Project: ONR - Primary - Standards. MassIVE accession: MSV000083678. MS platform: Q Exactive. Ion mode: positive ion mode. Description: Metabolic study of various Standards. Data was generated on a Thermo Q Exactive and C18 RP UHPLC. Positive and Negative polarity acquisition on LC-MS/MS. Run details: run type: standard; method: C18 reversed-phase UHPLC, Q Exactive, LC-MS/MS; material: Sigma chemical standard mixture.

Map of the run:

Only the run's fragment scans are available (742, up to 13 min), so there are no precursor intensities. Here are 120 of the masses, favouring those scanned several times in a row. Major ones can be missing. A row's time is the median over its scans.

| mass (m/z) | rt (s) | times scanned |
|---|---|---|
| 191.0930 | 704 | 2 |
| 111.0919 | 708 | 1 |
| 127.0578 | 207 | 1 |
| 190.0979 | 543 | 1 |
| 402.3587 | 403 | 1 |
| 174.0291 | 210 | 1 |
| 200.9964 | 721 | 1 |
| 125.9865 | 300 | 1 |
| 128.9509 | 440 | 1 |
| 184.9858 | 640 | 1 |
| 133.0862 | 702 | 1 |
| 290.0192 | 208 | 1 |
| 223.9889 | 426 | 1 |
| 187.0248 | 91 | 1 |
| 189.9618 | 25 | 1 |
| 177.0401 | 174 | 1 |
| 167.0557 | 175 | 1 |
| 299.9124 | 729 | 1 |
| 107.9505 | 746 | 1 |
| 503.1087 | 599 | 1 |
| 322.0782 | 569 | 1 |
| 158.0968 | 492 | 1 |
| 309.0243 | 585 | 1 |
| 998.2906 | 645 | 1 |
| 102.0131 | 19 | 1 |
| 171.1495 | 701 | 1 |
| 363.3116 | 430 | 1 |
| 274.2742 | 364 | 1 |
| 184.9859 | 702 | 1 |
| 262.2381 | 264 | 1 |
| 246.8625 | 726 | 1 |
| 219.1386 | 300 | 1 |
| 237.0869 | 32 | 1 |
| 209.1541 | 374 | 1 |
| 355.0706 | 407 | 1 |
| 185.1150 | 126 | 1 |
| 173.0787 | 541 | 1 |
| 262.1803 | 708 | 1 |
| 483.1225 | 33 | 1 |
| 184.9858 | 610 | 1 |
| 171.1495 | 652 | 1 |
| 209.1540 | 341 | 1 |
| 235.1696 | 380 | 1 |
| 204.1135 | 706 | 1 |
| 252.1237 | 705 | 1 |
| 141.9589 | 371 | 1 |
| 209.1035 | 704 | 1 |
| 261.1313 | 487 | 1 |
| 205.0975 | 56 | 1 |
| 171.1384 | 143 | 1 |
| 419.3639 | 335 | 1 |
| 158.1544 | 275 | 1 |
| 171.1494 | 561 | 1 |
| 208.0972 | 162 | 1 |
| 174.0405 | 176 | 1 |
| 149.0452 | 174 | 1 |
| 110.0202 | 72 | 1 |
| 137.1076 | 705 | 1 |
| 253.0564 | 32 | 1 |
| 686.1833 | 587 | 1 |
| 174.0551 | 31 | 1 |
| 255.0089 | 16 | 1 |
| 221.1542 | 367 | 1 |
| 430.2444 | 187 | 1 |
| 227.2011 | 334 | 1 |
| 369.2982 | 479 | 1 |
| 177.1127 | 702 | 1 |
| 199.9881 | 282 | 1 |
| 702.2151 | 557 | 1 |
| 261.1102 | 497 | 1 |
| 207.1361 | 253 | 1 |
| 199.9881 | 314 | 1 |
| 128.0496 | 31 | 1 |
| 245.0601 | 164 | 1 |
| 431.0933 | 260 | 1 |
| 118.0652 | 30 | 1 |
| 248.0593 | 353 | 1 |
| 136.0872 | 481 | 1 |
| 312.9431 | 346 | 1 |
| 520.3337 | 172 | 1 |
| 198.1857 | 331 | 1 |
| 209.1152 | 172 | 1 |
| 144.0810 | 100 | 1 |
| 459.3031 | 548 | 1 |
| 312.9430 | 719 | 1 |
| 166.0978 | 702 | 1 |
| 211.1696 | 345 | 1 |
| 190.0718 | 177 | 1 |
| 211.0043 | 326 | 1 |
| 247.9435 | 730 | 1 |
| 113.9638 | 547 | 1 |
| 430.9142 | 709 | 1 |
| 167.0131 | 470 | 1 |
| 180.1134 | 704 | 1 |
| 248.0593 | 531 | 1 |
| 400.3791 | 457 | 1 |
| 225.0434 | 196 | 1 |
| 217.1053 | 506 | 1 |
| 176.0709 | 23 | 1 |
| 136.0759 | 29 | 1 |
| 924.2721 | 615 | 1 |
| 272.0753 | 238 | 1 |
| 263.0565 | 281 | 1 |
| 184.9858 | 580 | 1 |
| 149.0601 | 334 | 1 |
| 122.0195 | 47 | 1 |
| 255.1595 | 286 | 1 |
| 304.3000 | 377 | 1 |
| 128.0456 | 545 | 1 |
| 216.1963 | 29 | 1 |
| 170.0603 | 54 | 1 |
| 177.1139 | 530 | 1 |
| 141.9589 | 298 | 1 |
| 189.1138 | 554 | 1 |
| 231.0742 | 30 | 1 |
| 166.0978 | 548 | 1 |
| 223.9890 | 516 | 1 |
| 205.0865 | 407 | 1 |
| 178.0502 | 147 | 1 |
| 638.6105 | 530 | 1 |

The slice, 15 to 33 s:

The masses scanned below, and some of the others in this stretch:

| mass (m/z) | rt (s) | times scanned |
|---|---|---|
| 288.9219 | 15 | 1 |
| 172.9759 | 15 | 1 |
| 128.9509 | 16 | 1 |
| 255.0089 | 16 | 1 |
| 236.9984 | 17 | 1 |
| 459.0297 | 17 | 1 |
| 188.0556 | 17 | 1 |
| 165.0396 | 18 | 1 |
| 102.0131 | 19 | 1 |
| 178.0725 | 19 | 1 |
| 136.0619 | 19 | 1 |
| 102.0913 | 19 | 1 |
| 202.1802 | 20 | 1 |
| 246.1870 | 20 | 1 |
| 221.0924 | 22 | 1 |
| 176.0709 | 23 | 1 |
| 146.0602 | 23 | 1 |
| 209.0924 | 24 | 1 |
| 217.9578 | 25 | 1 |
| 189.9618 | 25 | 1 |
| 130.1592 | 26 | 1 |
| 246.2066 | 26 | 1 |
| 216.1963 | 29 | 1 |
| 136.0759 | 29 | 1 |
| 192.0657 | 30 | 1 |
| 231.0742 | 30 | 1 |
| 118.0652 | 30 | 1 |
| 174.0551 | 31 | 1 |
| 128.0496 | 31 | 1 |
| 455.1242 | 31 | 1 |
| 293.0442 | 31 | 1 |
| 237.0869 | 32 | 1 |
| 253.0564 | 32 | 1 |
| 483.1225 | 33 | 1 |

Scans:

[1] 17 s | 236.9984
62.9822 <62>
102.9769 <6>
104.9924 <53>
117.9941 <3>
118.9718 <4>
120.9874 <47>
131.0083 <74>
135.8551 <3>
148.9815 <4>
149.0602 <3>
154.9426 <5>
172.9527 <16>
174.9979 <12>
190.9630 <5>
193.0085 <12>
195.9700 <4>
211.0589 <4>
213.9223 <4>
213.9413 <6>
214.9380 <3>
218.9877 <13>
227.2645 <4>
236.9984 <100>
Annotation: Precursor loses H2O to 218.9877, CO2 to 193.0085.

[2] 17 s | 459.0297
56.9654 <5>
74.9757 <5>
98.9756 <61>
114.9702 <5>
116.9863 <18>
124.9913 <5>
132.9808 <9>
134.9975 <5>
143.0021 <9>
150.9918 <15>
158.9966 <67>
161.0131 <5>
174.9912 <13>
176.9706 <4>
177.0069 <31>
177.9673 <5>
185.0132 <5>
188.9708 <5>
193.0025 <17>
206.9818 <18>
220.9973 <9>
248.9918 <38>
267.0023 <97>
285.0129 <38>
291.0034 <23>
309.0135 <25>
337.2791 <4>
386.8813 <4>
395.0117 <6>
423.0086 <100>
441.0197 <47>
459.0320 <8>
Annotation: Precursor loses H2O to 441.0197, 2 H2O to 423.0086.

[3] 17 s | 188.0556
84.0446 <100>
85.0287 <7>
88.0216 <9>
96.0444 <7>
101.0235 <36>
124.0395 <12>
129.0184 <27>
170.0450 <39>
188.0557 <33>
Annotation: Composition C7H10NO5+; not identified further.
Fragment ions:
84.0446 C4H6NO+
85.0287 C4H5O2+
96.0444 C5H6NO+ loss of C2H4O4
101.0235 C4H5O3+ loss of C3H5NO2
124.0395 C6H6NO2+ loss of CH2O2 + H2O
129.0184 C5H5O4+ loss of C2H5NO
170.0450 C7H8NO4+ loss of H2O
188.0557 C7H10NO5+ (precursor)

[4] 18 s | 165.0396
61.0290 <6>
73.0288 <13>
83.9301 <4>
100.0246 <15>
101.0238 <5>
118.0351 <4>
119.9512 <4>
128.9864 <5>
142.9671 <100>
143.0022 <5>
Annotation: C5H9O6+; most likely C5H8O6 as [M+H]+. No structure assigned. Some main peaks are unassigned, so the spectrum may be mixed.

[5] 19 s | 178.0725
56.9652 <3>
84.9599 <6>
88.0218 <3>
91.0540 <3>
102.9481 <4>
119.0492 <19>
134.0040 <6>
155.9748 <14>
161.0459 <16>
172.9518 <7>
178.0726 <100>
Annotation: Best ion formula, uncertain: C7H8N5O+. This scan alone may not settle the call.

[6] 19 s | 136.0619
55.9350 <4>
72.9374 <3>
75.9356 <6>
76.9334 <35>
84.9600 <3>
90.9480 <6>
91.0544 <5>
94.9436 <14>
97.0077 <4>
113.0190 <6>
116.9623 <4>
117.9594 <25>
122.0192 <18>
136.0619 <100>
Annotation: Best ion formula, uncertain: C5H6N5+. May be an in-source fragment.

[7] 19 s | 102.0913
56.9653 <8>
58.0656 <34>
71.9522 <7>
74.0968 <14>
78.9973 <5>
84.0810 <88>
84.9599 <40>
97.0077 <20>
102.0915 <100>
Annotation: Composition C5H12NO+; not identified further. May be an in-source fragment.
Fragment ions:
58.0656 C3H8N+ loss of C2H4O
74.0968 C4H12N+ loss of CO
84.0810 C5H10N+ loss of H2O
102.0915 C5H12NO+ (precursor)

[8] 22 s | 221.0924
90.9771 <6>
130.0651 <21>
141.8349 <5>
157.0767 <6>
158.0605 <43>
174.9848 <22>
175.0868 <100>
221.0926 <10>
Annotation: C11H13N2O3+; most likely C11H12N2O3 as [M+H]+. No structure assigned.
Chance of each structure for C11H12N2O3 [M+H]+:
37% Oxindolylalanine, NC(CC1C(=O)Nc2ccccc21)C(=O)O
4% O=C(O)C1CC2c3ccccc3NOC2N1
4% 2-(3-amino-2-oxo-3,4-dihydro-1H-quinolin-4-yl)acetic acid, NC1C(=O)Nc2ccccc2C1CC(=O)O
3% O=C(O)C1CC2(O)c3ccccc3NC2N1
52% something else
Fragment ions:
130.0651 C9H8N+ loss of C2H5NO3
157.0767 C10H9N2+ loss of CH2O2 + H2O
158.0605 C10H8NO+ loss of CH5NO2
175.0868 C10H11N2O+ loss of CH2O2
221.0926 C11H13N2O3+ (precursor)

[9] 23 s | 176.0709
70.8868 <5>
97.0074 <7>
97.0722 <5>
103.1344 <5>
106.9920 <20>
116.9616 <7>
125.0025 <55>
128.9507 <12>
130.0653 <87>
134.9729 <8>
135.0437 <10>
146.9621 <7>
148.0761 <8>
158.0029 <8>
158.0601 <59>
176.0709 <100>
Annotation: Composition C10H10NO2+; not identified further.
Fragment ions:
130.0653 C9H8N+ loss of CH2O2
135.0437 C8H7O2+ loss of C2H3N
148.0761 C9H10NO+ loss of CO
158.0601 C10H8NO+ loss of H2O
176.0709 C10H10NO2+ (precursor)

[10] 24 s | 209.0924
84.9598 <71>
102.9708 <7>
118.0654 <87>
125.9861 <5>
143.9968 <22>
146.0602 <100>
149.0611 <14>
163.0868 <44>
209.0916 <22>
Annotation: C10H13N2O3+; most likely C10H12N2O3 as [M+H]+. No structure assigned.
Chance of each structure for C10H12N2O3 [M+H]+:
17% Kynurenine, Nc1ccccc1C(=O)CC(N)C(=O)O
83% something else
Fragment ions:
118.0654 C8H8N+ loss of C2H5NO3
146.0602 C9H8NO+ loss of CH5NO2
163.0868 C9H11N2O+ loss of CH2O2
209.0916 C10H13N2O3+ (precursor)

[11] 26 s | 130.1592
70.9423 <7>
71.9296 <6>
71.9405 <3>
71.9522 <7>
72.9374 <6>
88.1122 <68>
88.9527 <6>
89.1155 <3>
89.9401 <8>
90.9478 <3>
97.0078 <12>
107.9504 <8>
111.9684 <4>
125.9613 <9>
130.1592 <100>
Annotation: Composition C8H20N+; not identified further. Class: Organonitrogen compounds.
Fragment ions:
88.1122 C5H14N+ loss of C3H6
130.1592 C8H20N+ (precursor)

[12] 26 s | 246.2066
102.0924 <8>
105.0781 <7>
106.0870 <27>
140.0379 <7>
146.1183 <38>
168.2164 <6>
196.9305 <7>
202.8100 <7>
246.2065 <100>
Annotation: C13H28NO3+; most likely C13H27NO3 as [M+H]+. No structure assigned.
Chance of each structure:
16% CC1(C)CC(O)CC(C)(C)N1CCOCCO as [M+H]+ (in silico)
4% CC1(C)CC(O)CC(C)(C)N1C(C)(O)CCO as [M+H]+
4% CC(C)(O)CON1C(C)(C)CC(O)CC1(C)C as [M+H]+
3% CC1(C)CC(O)CC(C)(C)[N+]1(CCO)CCO as [M]+
73% something else
Fragment ions:
102.0924 C5H12NO+
106.0870 C4H12NO2+
146.1183 C7H16NO2+
246.2065 C13H28NO3+ (precursor)

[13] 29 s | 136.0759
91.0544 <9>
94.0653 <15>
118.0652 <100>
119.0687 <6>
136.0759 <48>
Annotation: Composition C8H10NO+; not identified further. May be an in-source fragment.
Fragment ions:
91.0544 C7H7+ loss of CH3NO
94.0653 C6H8N+ loss of C2H2O
118.0652 C8H8N+ loss of H2O
136.0759 C8H10NO+ (precursor)

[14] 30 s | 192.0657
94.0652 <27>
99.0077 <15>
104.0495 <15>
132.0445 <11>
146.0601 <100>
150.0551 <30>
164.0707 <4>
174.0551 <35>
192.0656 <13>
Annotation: Composition C10H10NO3+; not identified further. May be an in-source fragment.
Fragment ions:
94.0652 C6H8N+ loss of C4H2O3
99.0077 C4H3O3+ loss of C6H7N
104.0495 C7H6N+ loss of C3H4O3
132.0445 C8H6NO+ loss of C2H4O2
146.0601 C9H8NO+ loss of CH2O2
150.0551 C8H8NO2+ loss of C2H2O
164.0707 C9H10NO2+ loss of CO
174.0551 C10H8NO2+ loss of H2O
192.0656 C10H10NO3+ (precursor)

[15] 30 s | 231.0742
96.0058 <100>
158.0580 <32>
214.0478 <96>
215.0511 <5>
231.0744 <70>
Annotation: [M+Na]+ of C10H12N2O3, probably Kynurenine, Nc1ccccc1C(=O)CC(N)C(=O)O. Class: Organooxygen compounds.
Chance of each structure for C10H12N2O3 [M+Na]+:
87% Kynurenine, Nc1ccccc1C(=O)CC(N)C(=O)O
13% something else
Fragment ions:
96.0058 C2H3NNaO2+
158.0580 C8H9NNaO+ loss of C2H3NO2
214.0478 C10H9NNaO3+ loss of NH3
231.0744 C10H12N2NaO3+ (precursor)

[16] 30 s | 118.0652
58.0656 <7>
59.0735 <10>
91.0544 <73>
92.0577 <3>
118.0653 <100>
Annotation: Composition C8H8N+; not identified further.
Fragment ions:
91.0544 C7H7+ loss of HCN
118.0653 C8H8N+ (precursor)

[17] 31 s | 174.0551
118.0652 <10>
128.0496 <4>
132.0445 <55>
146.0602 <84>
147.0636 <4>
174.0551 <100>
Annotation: Composition C10H8NO2+; not identified further. May be an in-source fragment.
Fragment ions:
118.0652 C8H8N+ loss of C2O2
128.0496 C9H6N+ loss of CH2O2
132.0445 C8H6NO+ loss of C2H2O
146.0602 C9H8NO+ loss of CO
174.0551 C10H8NO2+ (precursor)

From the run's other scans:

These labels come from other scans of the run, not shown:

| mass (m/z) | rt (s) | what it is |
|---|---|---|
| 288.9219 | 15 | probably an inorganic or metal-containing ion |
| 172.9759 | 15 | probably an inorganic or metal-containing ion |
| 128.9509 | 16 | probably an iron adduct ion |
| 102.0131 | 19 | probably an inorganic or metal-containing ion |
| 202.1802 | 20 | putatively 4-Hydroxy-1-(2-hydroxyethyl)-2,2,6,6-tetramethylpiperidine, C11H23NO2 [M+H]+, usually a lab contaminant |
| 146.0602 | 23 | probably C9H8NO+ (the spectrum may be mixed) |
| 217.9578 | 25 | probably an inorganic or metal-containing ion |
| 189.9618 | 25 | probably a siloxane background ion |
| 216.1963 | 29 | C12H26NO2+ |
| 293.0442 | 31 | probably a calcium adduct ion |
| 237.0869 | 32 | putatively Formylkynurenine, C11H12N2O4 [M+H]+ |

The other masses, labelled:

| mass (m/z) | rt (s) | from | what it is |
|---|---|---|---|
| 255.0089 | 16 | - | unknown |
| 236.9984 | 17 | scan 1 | unknown |
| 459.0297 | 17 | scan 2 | unknown |
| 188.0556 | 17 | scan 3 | C7H10NO5+ |
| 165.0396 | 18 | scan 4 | probably C5H8O6 [M+H]+ (the spectrum may be mixed) |
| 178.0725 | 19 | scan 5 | tentatively C7H8N5O+ |
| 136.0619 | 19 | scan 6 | tentatively C5H6N5+ |
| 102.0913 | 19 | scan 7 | C5H12NO+ |
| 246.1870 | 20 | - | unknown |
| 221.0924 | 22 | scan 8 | probably C11H12N2O3 [M+H]+ |
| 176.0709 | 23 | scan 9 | C10H10NO2+ |
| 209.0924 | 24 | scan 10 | probably C10H12N2O3 [M+H]+ |
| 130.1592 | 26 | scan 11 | C8H20N+ |
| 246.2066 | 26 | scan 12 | probably C13H27NO3 [M+H]+ |
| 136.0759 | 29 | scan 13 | C8H10NO+ |
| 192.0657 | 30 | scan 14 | C10H10NO3+ |
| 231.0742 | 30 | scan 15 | likely Kynurenine, C10H12N2O3 [M+Na]+ |
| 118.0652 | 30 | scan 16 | C8H8N+ |
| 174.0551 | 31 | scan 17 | C10H8NO2+ |
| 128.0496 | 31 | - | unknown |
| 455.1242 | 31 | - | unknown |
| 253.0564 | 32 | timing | probably [M+2Na-H]+ of the molecule that gives 231.0742 (likely Kynurenine) |
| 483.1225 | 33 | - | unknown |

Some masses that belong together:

- At 30 s, 2 masses probably come from one molecule, likely Kynurenine (C10H12N2O3): 231.0742 [M+Na]+ and 253.0564 [M+2Na-H]+.